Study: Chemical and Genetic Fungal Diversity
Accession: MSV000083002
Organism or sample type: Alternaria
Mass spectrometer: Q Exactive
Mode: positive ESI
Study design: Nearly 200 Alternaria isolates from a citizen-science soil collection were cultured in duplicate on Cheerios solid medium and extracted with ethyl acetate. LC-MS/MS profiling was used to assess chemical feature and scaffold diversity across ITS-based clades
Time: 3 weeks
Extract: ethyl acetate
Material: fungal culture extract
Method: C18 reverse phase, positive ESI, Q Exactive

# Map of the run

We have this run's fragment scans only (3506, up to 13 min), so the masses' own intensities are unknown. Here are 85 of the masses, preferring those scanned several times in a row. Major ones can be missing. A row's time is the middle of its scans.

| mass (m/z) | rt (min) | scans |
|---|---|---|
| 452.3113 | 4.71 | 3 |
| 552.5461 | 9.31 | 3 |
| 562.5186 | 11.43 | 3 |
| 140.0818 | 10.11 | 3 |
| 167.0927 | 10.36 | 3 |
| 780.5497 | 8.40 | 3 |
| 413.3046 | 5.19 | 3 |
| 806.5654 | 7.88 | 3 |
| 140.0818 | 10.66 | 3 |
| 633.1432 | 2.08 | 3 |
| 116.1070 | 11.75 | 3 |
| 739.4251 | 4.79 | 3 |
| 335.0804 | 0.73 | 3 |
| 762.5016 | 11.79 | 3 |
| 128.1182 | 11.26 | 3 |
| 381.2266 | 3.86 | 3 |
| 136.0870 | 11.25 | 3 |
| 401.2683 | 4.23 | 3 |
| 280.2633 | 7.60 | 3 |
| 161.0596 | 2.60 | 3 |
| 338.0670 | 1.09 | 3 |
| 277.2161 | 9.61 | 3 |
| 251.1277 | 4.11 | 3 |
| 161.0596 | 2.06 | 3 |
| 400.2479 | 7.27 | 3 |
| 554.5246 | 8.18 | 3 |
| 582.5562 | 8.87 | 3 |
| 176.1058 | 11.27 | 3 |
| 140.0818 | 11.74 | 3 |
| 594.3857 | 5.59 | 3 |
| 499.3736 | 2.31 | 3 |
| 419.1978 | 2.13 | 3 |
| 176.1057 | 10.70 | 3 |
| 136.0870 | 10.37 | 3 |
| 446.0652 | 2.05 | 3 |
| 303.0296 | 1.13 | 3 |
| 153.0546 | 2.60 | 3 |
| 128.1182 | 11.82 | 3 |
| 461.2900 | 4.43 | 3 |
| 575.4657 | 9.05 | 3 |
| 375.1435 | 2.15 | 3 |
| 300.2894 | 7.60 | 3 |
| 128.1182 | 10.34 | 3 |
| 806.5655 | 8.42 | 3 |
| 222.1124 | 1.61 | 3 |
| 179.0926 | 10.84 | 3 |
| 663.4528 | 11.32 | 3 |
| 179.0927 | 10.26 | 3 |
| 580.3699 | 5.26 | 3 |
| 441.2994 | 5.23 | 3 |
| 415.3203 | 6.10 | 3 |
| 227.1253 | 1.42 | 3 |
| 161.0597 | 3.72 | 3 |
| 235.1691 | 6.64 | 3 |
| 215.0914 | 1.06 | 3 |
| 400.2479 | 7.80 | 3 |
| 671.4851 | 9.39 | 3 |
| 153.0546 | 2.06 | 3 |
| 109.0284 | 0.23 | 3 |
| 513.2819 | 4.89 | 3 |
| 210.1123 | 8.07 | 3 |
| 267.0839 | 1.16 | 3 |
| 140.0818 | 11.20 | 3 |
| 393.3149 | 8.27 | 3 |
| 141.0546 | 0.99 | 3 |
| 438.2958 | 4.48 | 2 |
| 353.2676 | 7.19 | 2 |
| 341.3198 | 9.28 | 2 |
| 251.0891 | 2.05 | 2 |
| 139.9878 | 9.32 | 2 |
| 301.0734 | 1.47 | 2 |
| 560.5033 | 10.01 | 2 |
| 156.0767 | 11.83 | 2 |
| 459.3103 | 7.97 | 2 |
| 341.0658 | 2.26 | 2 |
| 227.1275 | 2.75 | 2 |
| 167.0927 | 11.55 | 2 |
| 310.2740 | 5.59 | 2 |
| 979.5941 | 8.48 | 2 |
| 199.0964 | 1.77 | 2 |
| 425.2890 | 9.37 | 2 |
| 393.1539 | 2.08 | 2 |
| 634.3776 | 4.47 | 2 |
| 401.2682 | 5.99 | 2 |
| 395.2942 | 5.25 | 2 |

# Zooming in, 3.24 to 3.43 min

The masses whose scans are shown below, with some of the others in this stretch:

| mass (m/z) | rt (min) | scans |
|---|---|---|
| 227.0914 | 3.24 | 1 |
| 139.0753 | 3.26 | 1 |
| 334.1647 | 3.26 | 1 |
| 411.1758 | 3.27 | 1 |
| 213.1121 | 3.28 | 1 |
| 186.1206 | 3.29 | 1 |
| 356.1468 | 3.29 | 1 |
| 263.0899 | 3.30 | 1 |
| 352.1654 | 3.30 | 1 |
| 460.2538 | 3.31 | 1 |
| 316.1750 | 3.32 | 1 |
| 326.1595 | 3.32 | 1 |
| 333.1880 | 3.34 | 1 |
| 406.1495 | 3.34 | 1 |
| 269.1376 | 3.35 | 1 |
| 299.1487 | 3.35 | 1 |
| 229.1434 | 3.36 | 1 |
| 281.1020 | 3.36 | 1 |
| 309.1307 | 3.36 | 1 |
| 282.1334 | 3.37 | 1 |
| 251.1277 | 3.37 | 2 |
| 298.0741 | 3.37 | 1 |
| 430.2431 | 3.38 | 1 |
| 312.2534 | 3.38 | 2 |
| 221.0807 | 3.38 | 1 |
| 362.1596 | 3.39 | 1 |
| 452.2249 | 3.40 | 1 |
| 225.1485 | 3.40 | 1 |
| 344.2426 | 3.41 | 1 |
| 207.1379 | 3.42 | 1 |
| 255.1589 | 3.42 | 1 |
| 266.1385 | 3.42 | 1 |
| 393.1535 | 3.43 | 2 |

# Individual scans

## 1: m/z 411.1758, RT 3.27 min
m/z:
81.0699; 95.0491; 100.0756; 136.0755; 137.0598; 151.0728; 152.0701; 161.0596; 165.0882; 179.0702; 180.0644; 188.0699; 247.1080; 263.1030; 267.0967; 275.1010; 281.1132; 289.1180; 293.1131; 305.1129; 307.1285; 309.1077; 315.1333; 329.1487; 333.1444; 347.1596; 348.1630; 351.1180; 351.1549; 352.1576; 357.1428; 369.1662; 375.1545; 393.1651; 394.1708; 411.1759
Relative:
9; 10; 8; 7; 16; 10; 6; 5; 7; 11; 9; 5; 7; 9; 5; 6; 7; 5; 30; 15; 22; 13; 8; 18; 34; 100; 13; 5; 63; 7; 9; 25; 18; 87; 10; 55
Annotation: C19H27N2O8+ fits the precursor's mass; [M+H]+ of C19H26N2O8. Structure not assigned.
Peak formulas, by exact mass:
  81.0699 = C6H9+
  95.0491 = C6H7O+
  100.0756 = C5H10NO+
  136.0755 = C8H10NO+
  137.0598 = C8H9O2+
  152.0701 = C8H10NO2+
  161.0596 = C10H9O2+
  179.0702 = C10H11O3+
  188.0699 = C11H10NO2+
  247.1080 = C13H15N2O3+
  263.1030 = C13H15N2O4+
  267.0967 = C12H15N2O5+
  281.1132 = C13H17N2O5+
  289.1180 = C15H17N2O4+
  293.1131 = C14H17N2O5+
  305.1129 = C15H17N2O5+
  307.1285 = C15H19N2O5+
  309.1077 = C14H17N2O6+
  315.1333 = C17H19N2O4+
  329.1487 = C18H21N2O4+
  333.1444 = C17H21N2O5+
  347.1596 = C18H23N2O5+
  351.1180 = C16H19N2O7+
  351.1549 = C17H23N2O6+
  369.1662 = C17H25N2O7+
  375.1545 = C19H23N2O6+
  393.1651 = C19H25N2O7+
  411.1759 = precursor

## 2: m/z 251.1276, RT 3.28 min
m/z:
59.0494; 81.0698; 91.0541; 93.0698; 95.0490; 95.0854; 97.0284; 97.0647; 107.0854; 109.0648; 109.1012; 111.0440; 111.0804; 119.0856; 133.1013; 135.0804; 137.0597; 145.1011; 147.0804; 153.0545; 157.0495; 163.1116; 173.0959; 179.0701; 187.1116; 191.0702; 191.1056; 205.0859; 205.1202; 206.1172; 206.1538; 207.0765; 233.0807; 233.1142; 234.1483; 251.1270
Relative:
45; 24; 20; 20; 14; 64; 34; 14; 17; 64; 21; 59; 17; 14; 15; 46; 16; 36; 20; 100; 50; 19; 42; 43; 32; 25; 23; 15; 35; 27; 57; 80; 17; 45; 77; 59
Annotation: Likely formula C14H18O4 ([M+H]+, ion C14H19O4+). (p = 0.96).
Peak formulas, by exact mass:
  59.0494 = C3H7O+
  81.0698 = C6H9+
  91.0541 = C7H7+
  93.0698 = C7H9+
  95.0490 = C6H7O+
  95.0854 = C7H11+
  97.0284 = C5H5O2+
  97.0647 = C6H9O+
  107.0854 = C8H11+
  109.0648 = C7H9O+
  109.1012 = C8H13+
  111.0440 = C6H7O2+
  111.0804 = C7H11O+
  119.0856 = C9H11+
  133.1013 = C10H13+
  135.0804 = C9H11O+
  137.0597 = C8H9O2+
  145.1011 = C11H13+
  147.0804 = C10H11O+
  153.0545 = C8H9O3+
  157.0495 = C7H9O4+
  163.1116 = C11H15O+
  173.0959 = C12H13O+
  179.0701 = C10H11O3+
  187.1116 = C13H15O+
  191.0702 = C11H11O3+
  205.0859 = C12H13O3+
  251.1270 = precursor

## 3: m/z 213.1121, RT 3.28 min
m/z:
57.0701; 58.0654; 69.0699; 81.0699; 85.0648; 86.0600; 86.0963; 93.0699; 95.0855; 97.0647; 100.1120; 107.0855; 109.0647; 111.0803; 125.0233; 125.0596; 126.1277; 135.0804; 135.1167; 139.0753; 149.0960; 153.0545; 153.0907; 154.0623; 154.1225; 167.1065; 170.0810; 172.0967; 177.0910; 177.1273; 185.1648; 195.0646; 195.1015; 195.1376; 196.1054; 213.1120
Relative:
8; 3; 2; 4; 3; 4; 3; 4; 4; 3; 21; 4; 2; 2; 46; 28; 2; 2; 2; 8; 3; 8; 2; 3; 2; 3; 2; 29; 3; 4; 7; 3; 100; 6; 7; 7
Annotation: Likely formula C11H16O4 ([M+H]+, ion C11H17O4+). (p = 0.95).
Peak formulas, by exact mass:
  57.0701 = C4H9+
  93.0699 = C7H9+
  125.0233 = C6H5O3+
  125.0596 = C7H9O2+
  139.0753 = C8H11O2+
  153.0545 = C8H9O3+
  195.1015 = C11H15O3+
  213.1120 = precursor

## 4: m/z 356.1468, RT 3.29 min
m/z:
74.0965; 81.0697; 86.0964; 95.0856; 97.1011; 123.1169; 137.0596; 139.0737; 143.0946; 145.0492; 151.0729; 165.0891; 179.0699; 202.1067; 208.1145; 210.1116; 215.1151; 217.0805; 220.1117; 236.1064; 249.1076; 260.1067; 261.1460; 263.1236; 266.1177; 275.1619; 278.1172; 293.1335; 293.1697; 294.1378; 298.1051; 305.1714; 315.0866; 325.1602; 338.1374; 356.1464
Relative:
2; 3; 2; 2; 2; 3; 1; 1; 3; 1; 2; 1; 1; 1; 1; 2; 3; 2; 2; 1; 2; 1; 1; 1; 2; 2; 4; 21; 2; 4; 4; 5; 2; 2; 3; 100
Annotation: Tentative composition C18H23NNaO5+. This ion alone may not settle the call.

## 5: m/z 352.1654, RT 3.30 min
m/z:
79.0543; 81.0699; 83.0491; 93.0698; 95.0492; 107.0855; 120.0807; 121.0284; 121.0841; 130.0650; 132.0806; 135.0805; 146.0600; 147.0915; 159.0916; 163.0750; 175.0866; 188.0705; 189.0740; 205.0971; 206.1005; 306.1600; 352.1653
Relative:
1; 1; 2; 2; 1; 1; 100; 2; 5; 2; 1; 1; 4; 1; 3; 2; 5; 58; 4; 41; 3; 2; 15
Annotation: C20H21N3O3, seen as [M+H]+. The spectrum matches H-phe-trp-oh, NC(Cc1ccccc1)C(=O)NC(Cc1c[nH]c2ccccc12)C(=O)O (MSI level 2). Compound class: Carboxylic acids and derivatives.
Peak formulas, by exact mass:
  120.0807 = C8H10N+ phenylalanine immonium
  130.0650 = C9H8N+ indolylmethyl (quinolinium)
  146.0600 = C9H8NO+
  159.0916 = C10H11N2+ tryptophan immonium
  175.0866 = C10H11N2O+
  188.0705 = C11H10NO2+ from *C(Cc1c[nH]c2ccccc12)C(=O)O
  205.0971 = C11H13N2O2+ from *NC(Cc1c[nH]c2ccccc12)C(=O)O
  306.1600 = C19H20N3O+
  352.1653 = precursor

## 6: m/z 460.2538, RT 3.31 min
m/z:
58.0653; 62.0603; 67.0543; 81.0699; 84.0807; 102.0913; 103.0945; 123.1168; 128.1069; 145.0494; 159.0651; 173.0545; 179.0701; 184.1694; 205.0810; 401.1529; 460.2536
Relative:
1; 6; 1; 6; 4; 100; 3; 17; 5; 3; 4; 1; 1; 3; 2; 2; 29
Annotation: Tentative composition C22H38NO9+. This scan alone may not settle the call. (p = 0.77).
Peak formulas, by exact mass:
  62.0603 = C2H8NO+
  81.0699 = C6H9+
  84.0807 = C5H10N+
  102.0913 = C5H12NO+
  123.1168 = C9H15+
  128.1069 = C7H14NO+
  159.0651 = C7H11O4+
  460.2536 = precursor

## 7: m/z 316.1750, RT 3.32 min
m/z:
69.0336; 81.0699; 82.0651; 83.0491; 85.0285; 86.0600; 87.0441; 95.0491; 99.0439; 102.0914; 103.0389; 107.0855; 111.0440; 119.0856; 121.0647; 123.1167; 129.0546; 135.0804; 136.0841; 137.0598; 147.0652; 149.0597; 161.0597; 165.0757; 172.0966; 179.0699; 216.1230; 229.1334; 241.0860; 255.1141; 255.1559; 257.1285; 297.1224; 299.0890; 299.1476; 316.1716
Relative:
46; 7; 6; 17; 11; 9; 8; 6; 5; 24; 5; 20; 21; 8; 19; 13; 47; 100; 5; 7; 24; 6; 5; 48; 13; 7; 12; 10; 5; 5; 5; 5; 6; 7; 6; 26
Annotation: The ion is C15H26NO6+. (p = 0.99).
Peak formulas, by exact mass:
  69.0336 = C4H5O+
  81.0699 = C6H9+
  83.0491 = C5H7O+
  85.0285 = C4H5O2+
  87.0441 = C4H7O2+
  95.0491 = C6H7O+
  99.0439 = C5H7O2+
  103.0389 = C4H7O3+
  107.0855 = C8H11+
  111.0440 = C6H7O2+
  119.0856 = C9H11+
  121.0647 = C8H9O+
  123.1167 = C9H15+
  129.0546 = C6H9O3+
  135.0804 = C9H11O+
  137.0598 = C8H9O2+
  147.0652 = C6H11O4+
  149.0597 = C9H9O2+
  161.0597 = C10H9O2+
  165.0757 = C6H13O5+
  172.0966 = C8H14NO3+
  216.1230 = C10H18NO4+
  316.1716 = precursor

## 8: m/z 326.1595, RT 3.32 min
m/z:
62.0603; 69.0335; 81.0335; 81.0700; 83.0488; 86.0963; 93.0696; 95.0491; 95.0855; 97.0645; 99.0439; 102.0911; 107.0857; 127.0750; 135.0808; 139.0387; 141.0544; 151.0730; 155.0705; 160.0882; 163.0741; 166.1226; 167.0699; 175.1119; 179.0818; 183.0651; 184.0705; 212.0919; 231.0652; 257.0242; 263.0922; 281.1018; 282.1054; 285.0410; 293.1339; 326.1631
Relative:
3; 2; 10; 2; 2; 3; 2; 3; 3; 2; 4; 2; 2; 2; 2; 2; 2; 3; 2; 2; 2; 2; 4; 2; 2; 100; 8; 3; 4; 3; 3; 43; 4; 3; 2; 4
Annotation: The ion is C16H24NO6+. (p = 0.98).
Peak formulas, by exact mass:
  81.0335 = C5H5O+
  183.0651 = C9H11O4+
  281.1018 = C14H17O6+
  326.1631 = precursor

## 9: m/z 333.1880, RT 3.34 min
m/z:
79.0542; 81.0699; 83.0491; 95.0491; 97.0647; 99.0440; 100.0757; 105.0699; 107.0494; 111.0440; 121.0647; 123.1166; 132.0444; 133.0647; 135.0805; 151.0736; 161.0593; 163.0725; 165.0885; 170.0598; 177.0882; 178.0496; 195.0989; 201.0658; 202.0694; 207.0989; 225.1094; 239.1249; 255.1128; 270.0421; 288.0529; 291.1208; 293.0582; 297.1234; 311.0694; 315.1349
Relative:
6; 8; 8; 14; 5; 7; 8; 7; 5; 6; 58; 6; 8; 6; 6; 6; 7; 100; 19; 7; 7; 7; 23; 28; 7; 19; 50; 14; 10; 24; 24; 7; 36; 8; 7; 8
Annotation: Tentative composition C12H25N6O5+. This scan alone may not settle the call.

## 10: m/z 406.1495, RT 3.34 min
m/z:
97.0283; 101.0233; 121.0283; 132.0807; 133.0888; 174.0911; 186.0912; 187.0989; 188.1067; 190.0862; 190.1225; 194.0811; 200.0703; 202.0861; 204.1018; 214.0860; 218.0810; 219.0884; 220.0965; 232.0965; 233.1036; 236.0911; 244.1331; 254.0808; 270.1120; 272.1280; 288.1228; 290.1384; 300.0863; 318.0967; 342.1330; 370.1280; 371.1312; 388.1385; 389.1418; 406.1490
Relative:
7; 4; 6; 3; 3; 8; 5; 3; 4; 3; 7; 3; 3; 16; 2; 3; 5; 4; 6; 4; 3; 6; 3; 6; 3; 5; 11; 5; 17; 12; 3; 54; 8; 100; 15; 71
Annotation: Likely formula C20H23NO8 ([M+H]+, ion C20H24NO8+). (p = 0.81).
Peak formulas, by exact mass:
  97.0283 = C5H5O2+
  121.0283 = C7H5O2+
  174.0911 = C11H12NO+
  186.0912 = C12H12NO+
  190.1225 = C12H16NO+
  202.0861 = C12H12NO2+
  218.0810 = C12H12NO3+
  220.0965 = C12H14NO3+
  232.0965 = C13H14NO3+
  236.0911 = C12H14NO4+
  254.0808 = C15H12NO3+
  272.1280 = C16H18NO3+
  288.1228 = C16H18NO4+
  290.1384 = C16H20NO4+
  300.0863 = C16H14NO5+
  318.0967 = C16H16NO6+
  370.1280 = C20H20NO6+
  388.1385 = C20H22NO7+
  406.1490 = precursor

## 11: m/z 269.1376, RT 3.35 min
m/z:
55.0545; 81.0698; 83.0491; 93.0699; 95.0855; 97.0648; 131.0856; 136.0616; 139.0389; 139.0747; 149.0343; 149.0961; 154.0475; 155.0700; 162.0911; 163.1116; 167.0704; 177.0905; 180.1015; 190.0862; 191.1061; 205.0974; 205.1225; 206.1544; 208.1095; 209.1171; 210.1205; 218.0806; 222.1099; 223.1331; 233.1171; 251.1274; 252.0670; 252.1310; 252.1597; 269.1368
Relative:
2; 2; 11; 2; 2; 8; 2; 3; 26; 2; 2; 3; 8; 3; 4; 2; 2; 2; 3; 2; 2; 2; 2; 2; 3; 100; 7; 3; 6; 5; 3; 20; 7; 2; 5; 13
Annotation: Likely formula C14H20O5 ([M+H]+, ion C14H21O5+). (p = 0.98).
Peak formulas, by exact mass:
  83.0491 = C5H7O+
  97.0648 = C6H9O+
  139.0389 = C7H7O3+
  209.1171 = C12H17O3+
  223.1331 = C13H19O3+
  251.1274 = C14H19O4+
  269.1368 = precursor

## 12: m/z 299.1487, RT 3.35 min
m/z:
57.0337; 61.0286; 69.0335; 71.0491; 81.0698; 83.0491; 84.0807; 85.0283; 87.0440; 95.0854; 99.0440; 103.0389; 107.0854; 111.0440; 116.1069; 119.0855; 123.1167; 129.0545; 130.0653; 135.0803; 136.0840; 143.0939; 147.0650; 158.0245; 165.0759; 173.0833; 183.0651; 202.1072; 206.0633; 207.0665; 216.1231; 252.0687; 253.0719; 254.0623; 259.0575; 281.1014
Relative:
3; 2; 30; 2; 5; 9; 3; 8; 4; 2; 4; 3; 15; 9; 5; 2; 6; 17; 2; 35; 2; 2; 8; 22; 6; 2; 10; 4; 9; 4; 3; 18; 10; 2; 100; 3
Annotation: Tentative composition C15H23O6+. This scan alone may not settle the call. Some main peaks are unassigned, so the spectrum may be mixed.

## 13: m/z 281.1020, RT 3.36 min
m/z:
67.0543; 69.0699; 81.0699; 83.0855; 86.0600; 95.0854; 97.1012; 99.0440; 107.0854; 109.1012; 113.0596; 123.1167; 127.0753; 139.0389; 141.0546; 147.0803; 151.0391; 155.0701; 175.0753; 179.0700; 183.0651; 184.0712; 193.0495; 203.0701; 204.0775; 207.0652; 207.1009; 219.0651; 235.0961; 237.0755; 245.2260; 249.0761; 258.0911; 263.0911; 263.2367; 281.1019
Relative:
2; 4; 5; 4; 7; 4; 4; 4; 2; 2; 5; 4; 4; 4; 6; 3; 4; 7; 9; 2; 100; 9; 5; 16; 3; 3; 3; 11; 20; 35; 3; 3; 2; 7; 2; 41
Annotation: The ion is C14H17O6+. (p = 1.00).
Peak formulas, by exact mass:
  81.0699 = C6H9+
  97.1012 = C7H13+
  113.0596 = C6H9O2+
  127.0753 = C7H11O2+
  141.0546 = C7H9O3+
  155.0701 = C8H11O3+
  175.0753 = C11H11O2+
  183.0651 = C9H11O4+
  193.0495 = C10H9O4+
  203.0701 = C12H11O3+
  219.0651 = C12H11O4+
  235.0961 = C13H15O4+
  237.0755 = C12H13O5+
  263.0911 = C14H15O5+
  281.1019 = precursor

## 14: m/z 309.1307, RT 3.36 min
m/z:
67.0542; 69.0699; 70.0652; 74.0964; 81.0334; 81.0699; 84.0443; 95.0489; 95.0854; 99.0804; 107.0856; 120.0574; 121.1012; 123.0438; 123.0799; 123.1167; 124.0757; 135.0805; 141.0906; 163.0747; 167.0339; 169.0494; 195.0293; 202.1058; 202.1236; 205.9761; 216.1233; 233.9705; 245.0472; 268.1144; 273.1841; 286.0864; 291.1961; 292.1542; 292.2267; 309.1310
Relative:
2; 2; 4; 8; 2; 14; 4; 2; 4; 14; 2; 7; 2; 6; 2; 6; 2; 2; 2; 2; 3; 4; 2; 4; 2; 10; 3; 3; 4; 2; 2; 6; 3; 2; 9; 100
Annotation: Low-mass fragments fit 169.0494 C8H9O4+, 141.0906 C8H13O2+, 135.0805 C9H11O+, 124.0757 C7H10NO+, 123.1167 C9H15+, 123.0438 C7H7O2+, 107.0856 C8H11+, 99.0804 C6H11O+, 95.0854 C7H11+, 95.0489 C6H7O+, 84.0443 C4H6NO+, 81.0699 C6H9+, 81.0334 C5H5O+, 74.0964 C4H12N+, 70.0652 C4H8N+, 69.0699 C5H9+, 67.0542 C5H7+. Possible markers: 84.0443 (glutamate or glutamine fragment), 70.0652 (proline immonium). No formula scored well. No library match.

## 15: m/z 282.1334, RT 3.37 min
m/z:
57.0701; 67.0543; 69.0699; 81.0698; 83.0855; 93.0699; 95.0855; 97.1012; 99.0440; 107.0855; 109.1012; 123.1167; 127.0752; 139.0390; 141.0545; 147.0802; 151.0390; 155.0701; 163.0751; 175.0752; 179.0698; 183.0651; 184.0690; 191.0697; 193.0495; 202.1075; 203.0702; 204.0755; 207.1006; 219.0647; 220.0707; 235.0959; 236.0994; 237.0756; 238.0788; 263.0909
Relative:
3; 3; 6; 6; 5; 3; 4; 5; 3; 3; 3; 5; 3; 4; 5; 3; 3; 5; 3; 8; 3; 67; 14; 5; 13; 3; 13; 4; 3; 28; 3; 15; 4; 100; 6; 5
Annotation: Likely formula C14H16O5 ([M+NH4]+, ion C14H20NO5+). (p = 0.92).
Peak formulas, by exact mass:
  69.0699 = C5H9+
  81.0698 = C6H9+
  83.0855 = C6H11+
  97.1012 = C7H13+
  123.1167 = C9H15+
  139.0390 = C7H7O3+
  141.0545 = C7H9O3+
  155.0701 = C8H11O3+
  175.0752 = C11H11O2+
  183.0651 = C9H11O4+
  191.0697 = C11H11O3+
  193.0495 = C10H9O4+
  203.0702 = C12H11O3+
  219.0647 = C12H11O4+
  235.0959 = C13H15O4+
  237.0756 = C12H13O5+

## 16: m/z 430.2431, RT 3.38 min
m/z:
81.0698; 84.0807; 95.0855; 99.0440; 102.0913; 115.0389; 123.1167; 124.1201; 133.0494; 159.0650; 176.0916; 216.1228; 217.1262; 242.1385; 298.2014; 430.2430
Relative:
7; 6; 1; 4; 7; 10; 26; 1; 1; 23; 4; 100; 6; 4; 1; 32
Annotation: The ion is C21H36NO8+. (p = 0.99). Likely class: Carboxylic acids and derivatives.
Peak formulas, by exact mass:
  81.0698 = C6H9+
  84.0807 = C5H10N+
  102.0913 = C5H12NO+
  115.0389 = C5H7O3+
  123.1167 = C9H15+
  159.0650 = C7H11O4+
  176.0916 = C7H14NO4+
  216.1228 = C10H18NO4+
  242.1385 = C12H20NO4+
  430.2430 = precursor

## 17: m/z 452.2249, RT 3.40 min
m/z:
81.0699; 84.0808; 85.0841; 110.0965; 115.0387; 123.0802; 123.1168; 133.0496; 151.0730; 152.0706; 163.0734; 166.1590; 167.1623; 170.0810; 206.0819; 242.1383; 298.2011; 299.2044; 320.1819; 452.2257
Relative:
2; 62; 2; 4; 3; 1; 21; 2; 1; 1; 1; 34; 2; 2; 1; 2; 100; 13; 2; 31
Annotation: Tentatively COC(=O)CCC(=O)OCCN1C(C)(C)CC(OC(=O)CCC(=O)OC)CC1(C)C (C21H35NO8, [M+Na]+). (p = 0.52).
Structure candidates for C21H35NO8 [M+Na]+, most likely first:
  COC(=O)CCC(=O)OCCN1C(C)(C)CC(OC(=O)CCC(=O)OC)CC1(C)C 0.52
  other 0.48
Peak formulas, by exact mass:
  84.0808 = C5H10N+
  110.0965 = C7H12N+
  123.1168 = C9H15+
  166.1590 = C11H20N+
  298.2011 = C16H28NO4+
  452.2257 = precursor

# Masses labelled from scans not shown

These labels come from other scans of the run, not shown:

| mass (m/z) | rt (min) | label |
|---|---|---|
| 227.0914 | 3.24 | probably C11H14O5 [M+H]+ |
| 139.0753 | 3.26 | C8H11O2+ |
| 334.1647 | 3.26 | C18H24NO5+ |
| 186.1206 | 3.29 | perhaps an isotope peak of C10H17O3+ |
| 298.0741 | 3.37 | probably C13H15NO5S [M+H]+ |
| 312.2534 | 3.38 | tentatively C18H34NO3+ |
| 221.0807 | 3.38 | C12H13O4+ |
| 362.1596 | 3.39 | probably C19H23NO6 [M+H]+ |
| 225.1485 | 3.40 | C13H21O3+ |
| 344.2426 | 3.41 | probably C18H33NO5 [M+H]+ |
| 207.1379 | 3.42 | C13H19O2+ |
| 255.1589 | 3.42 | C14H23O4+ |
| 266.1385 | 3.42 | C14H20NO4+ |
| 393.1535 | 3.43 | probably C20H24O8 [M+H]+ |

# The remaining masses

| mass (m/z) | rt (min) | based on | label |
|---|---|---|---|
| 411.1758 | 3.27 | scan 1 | probably C19H26N2O8 [M+H]+ |
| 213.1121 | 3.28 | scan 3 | probably C11H16O4 [M+H]+ |
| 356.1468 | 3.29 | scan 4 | tentatively C18H23NNaO5+ |
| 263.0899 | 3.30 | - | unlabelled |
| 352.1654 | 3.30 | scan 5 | putatively H-phe-trp-oh, C20H21N3O3 [M+H]+ |
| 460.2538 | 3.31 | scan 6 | tentatively C22H38NO9+ |
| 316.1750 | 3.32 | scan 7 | C15H26NO6+ |
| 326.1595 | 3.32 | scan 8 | C16H24NO6+ |
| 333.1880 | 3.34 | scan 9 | tentatively C12H25N6O5+ |
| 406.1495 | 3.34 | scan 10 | probably C20H23NO8 [M+H]+ |
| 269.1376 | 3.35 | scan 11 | probably C14H20O5 [M+H]+ |
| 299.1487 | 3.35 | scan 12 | tentatively C15H23O6+ (the spectrum may be mixed) |
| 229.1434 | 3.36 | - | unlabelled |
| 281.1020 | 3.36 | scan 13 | C14H17O6+ |
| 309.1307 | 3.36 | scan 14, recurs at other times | unlabelled (perhaps background, or a peak's tail) |
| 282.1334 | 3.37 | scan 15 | probably C14H16O5 [M+NH4]+ |
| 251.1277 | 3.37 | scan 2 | probably C14H18O4 [M+H]+ |
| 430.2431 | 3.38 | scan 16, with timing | probably [M+H]+ of the molecule that gives 452.2249 (C21H35NO8), usually a lab contaminant |
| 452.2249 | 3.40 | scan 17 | tentatively COC(=O)CCC(=O)OCCN1C(C)(C)CC(OC(=O)CCC(=O)OC)CC1(C)C, C21H35NO8 [M+Na]+, usually a lab contaminant |

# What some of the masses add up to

- At 3.40 min, 2 masses probably come from one molecule, tentatively COC(=O)CCC(=O)OCCN1C(C)(C)CC(OC(=O)CCC(=O)OC)CC1(C)C (C21H35NO8), usually a lab contaminant: 452.2249 [M+Na]+ and 430.2431 [M+H]+.